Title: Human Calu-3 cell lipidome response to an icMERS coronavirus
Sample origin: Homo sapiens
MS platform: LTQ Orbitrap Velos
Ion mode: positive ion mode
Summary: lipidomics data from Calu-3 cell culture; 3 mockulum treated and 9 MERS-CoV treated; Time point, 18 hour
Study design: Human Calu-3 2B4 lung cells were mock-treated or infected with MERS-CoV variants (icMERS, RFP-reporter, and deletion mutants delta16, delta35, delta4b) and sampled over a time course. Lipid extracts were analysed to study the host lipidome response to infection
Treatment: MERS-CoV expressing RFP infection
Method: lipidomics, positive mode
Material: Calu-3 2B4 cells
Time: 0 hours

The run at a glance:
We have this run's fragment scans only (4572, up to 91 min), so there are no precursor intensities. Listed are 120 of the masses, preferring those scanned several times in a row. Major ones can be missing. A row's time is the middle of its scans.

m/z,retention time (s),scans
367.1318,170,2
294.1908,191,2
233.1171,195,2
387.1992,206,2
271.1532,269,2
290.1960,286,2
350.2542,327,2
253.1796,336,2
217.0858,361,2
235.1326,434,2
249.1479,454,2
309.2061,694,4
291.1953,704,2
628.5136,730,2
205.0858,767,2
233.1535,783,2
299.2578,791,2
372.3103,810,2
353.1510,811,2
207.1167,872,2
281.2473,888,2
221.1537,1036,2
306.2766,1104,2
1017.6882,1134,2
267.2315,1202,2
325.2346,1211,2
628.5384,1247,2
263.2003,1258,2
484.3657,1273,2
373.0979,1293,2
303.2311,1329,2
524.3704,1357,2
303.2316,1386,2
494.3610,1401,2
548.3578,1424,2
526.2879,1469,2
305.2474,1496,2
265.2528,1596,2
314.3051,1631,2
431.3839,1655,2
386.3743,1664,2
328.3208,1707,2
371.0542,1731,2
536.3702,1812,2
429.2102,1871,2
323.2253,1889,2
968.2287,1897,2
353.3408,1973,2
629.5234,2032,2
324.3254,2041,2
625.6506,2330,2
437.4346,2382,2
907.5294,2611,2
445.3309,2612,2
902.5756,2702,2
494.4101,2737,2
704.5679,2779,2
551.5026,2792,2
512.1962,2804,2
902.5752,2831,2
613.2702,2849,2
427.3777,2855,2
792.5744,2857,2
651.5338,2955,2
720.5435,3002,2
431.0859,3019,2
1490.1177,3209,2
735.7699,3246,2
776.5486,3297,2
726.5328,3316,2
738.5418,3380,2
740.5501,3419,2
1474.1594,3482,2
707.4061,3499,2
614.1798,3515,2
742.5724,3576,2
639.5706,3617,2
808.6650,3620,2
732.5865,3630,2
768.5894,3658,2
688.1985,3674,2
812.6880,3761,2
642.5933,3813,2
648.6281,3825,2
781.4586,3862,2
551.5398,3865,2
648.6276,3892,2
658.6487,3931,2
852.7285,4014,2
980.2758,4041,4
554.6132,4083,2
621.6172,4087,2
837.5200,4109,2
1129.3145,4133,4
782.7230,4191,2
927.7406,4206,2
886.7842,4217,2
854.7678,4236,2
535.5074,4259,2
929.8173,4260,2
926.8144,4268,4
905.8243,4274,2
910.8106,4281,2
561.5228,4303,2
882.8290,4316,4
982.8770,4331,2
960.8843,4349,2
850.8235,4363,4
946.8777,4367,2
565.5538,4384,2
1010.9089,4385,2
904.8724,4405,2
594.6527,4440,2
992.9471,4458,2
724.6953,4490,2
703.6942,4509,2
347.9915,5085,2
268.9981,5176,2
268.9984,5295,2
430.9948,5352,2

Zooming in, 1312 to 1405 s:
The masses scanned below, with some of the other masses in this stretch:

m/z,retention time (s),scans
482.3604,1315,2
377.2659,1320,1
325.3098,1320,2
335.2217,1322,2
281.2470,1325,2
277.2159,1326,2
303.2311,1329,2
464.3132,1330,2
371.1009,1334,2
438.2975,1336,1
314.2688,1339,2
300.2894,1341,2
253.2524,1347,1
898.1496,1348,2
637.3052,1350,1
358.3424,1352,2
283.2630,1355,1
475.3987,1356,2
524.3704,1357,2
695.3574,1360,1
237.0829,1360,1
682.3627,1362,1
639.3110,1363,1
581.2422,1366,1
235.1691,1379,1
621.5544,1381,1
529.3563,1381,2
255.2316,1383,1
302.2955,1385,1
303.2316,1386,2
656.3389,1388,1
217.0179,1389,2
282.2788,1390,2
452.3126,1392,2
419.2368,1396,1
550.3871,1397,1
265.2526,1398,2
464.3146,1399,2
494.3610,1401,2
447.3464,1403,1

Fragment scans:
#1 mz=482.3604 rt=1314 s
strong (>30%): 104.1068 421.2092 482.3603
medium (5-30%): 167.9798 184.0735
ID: Likely the lipid LPC O-16:0 (C24H52NO6P, [M+H]+).
Assigned peaks: 482.3603 precursor; 184.0735 C5H15NO4P+; 104.1068 C5H14NO+

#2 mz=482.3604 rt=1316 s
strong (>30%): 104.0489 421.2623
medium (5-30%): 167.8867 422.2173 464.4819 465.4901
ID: Ion formula C24H53NO6P+; adduct and structure open. A better scan would help confirm this. Some main peaks are unassigned, so the spectrum may be mixed.

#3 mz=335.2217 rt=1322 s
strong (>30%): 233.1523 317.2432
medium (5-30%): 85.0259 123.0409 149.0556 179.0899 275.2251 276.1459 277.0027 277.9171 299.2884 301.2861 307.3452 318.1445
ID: Best ion formula, uncertain: C20H31O4+. A better scan would help confirm this. Some main peaks are unassigned, so the spectrum may be mixed.

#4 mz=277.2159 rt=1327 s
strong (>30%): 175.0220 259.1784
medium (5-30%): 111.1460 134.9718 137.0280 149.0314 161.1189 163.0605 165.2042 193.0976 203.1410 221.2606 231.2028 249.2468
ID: Ion formula C18H29O2+; adduct and structure open. A better scan would help confirm this. Some main peaks are unassigned, so the spectrum may be mixed.

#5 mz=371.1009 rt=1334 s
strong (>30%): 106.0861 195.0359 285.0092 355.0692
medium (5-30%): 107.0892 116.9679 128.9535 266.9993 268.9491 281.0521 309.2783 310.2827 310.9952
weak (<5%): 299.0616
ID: Reads as siloxane background ion.

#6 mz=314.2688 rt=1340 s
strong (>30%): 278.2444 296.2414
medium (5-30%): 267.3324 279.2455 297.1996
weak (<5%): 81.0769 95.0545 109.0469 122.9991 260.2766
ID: Best ion formula, uncertain: C18H36NO3+. Some main peaks are unassigned, so the spectrum may be mixed.

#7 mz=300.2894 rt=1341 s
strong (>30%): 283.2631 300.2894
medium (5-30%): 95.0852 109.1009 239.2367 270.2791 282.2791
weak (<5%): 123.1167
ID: Likely Palmitoylethanolamide, CCCCCCCCCCCCCCCC(=O)NCCO or a close isomer (C18H37NO2, [M+H]+). Class: Organonitrogen compounds.
Assigned peaks: 300.2894 precursor; 283.2631 C18H35O2+ loss of NH3; 282.2791 C18H36NO+ loss of H2O; 270.2791 C17H36NO+ loss of CH2O; 239.2367 C16H31O+ loss of C2H7NO; 123.1167 C9H15+; 109.1009 C8H13+; 95.0852 C7H11+

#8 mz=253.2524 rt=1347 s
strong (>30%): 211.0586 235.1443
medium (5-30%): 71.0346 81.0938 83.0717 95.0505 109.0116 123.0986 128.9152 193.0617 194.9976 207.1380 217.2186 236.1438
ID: Ion formula C17H33O+; adduct and structure open. A better scan would help confirm this.

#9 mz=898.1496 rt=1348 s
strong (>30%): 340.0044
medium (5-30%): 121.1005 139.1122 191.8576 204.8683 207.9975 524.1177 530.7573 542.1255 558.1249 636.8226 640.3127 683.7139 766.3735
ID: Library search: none. Formula: undetermined. Fragments with one fitting formula: 139.1122 C9H15O+, 121.1005 C9H13+.

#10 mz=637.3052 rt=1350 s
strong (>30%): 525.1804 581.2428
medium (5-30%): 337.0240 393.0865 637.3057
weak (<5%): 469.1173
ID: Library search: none. Candidate ion formulas, none certain: C29H49O15+, score 0.90. The first would be C29H48O15 as [M+H]+. Assuming C29H49O15+: fragments: 581.2428 C25H41O15+, 525.1804 C21H33O15+, 469.1173 C17H25O15+, 393.0865 C11H21O15+. Mass differences fit C4H8 to 581.2428.

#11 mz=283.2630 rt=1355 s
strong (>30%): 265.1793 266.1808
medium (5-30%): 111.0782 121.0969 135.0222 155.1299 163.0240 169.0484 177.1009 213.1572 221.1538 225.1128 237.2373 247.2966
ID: Best ion formula, uncertain: C18H35O2+.

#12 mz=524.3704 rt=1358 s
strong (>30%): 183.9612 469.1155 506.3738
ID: Best ion formula, uncertain: C26H55NO7P+. Some main peaks are unassigned, so the spectrum may be mixed.

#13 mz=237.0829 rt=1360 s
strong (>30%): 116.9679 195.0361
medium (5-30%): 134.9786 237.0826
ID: Reads as inorganic or metal-containing ion.

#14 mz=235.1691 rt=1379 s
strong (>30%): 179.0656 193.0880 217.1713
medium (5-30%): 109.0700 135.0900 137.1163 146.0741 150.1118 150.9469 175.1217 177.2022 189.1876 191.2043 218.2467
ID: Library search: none. Formula: undetermined.

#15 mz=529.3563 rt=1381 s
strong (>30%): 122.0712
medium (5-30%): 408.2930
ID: Likely formula C30H49N4O2S ([M]+, ion C30H49N4O2S+). Class: Diazines.
Structure candidates for C30H49N4O2S [M]+, most likely first: CCCCCCCCC=CCCCCCCCC(=O)OCCc1sc[n+](Cc2cnc(C)nc2N)c1C (in silico): 0.14; not listed: 0.86
Assigned peaks: 408.2930 C24H42NO2S+; 122.0712 C6H8N3+

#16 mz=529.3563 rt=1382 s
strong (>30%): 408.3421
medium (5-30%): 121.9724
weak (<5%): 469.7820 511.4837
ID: Best ion formula, uncertain: C30H49N4O2S+. A better scan would help confirm this.

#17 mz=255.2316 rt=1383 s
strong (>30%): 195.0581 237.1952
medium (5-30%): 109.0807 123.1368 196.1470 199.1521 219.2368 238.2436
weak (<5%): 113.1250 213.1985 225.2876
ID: Best ion formula, uncertain: C16H31O2+. Some main peaks are unassigned, so the spectrum may be mixed.

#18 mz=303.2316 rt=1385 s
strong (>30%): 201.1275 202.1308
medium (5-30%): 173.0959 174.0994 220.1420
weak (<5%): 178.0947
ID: Best ion formula, uncertain: C20H31O2+. Some main peaks are unassigned, so the spectrum may be mixed.

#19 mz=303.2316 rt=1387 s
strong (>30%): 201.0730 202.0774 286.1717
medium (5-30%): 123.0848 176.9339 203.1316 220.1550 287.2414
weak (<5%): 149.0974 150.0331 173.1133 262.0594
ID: Ion formula C20H31O2+; adduct and structure open. A better scan would help confirm this. Some main peaks are unassigned, so the spectrum may be mixed.

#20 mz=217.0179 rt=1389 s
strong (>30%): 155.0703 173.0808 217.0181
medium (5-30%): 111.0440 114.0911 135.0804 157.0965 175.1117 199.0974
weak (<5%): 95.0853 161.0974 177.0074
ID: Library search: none. Formula: undetermined. Fragments with one fitting formula: 111.0440 C6H7O2+.

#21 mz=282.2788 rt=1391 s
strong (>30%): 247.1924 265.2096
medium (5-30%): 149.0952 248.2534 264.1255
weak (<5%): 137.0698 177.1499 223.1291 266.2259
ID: Best ion formula, uncertain: C18H36NO+. Some main peaks are unassigned, so the spectrum may be mixed.

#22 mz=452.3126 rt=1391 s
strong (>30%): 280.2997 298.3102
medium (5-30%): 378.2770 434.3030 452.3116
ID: Tentatively the lipid LPE O-17:1 (C22H46NO6P, [M+H]+).
Assigned peaks: 452.3116 precursor; 434.3030 C22H45NO5P+ loss of H2O; 378.2770 C19H41NO4P+ loss of C3H6O2; 298.3102 C19H40NO+; 280.2997 C19H38N+

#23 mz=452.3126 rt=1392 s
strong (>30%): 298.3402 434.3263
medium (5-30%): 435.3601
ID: Ion formula C22H47NO6P+; adduct and structure open. A better scan would help confirm this. Some main peaks are unassigned, so the spectrum may be mixed.

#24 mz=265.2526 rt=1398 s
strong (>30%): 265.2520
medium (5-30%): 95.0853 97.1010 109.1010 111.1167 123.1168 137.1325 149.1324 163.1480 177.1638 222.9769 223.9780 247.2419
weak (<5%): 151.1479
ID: Ion formula C18H33O+; adduct and structure open. Class: Fatty Acyls.
Assigned peaks: 265.2520 precursor; 247.2419 C18H31+ loss of H2O; 177.1638 C13H21+ loss of C5H12O; 163.1480 C12H19+; 151.1479 C11H19+; 149.1324 C11H17+; 137.1325 C10H17+; 123.1168 C9H15+; 111.1167 C8H15+; 109.1010 C8H13+; 97.1010 C7H13+; 95.0853 C7H11+

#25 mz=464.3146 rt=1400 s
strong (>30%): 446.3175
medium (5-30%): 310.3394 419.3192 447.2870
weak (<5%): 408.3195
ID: Ion formula C23H47NO6P+; adduct and structure open. A better scan would help confirm this. Some main peaks are unassigned, so the spectrum may be mixed.

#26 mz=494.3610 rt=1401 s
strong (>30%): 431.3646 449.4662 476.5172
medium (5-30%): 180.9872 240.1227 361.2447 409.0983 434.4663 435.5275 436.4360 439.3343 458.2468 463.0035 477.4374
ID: Ion formula C25H53NO6P+; adduct and structure open. A better scan would help confirm this.

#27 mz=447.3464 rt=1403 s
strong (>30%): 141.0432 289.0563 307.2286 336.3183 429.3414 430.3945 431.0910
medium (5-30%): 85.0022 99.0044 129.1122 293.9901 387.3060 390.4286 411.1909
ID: Best ion formula, uncertain: C28H47O4+. Some main peaks are unassigned, so the spectrum may be mixed.

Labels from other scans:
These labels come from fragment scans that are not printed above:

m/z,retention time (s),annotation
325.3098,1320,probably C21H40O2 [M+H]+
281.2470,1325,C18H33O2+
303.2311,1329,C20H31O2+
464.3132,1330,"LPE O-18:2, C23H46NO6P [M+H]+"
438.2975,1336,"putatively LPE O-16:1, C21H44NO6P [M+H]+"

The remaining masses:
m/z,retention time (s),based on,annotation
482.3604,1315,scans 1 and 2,"likely LPC O-16:0, C24H52NO6P [M+H]+"
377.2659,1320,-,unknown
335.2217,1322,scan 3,tentatively C20H31O4+ (the spectrum may be mixed)
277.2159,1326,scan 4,probably C18H29O2+ (the spectrum may be mixed)
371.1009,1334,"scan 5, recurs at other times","probably a siloxane background ion (perhaps background, or a peak's tail)"
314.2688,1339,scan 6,tentatively C18H36NO3+ (the spectrum may be mixed)
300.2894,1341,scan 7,"likely Palmitoylethanolamide or an isomer, C18H37NO2 [M+H]+"
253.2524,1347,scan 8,probably C17H33O+
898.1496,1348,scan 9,unknown
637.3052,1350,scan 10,unknown
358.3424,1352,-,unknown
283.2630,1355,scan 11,tentatively C18H35O2+
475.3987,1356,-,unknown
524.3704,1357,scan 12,tentatively C26H55NO7P+ (the spectrum may be mixed)
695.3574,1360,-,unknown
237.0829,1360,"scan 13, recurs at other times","probably an inorganic or metal-containing ion (perhaps background, or a peak's tail)"
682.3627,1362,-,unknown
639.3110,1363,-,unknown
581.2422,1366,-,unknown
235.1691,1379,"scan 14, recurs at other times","unknown (perhaps background, or a peak's tail)"
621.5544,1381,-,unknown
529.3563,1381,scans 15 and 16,probably C30H49N4O2S [M]+
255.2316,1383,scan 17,tentatively C16H31O2+ (the spectrum may be mixed)
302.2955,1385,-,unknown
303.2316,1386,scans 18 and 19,tentatively C20H31O2+ (the spectrum may be mixed)
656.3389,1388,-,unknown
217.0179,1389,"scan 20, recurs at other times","unknown (perhaps background, or a peak's tail)"
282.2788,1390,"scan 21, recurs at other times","tentatively C18H36NO+ (the spectrum may be mixed) (perhaps background, or a peak's tail)"
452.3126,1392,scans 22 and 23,"tentatively LPE O-17:1, C22H46NO6P [M+H]+"
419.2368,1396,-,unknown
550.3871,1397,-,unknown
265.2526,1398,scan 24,C18H33O+
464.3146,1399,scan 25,probably C23H47NO6P+ (the spectrum may be mixed)
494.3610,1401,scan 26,probably C25H53NO6P+
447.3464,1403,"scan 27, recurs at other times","tentatively C28H47O4+ (the spectrum may be mixed) (perhaps background, or a peak's tail)"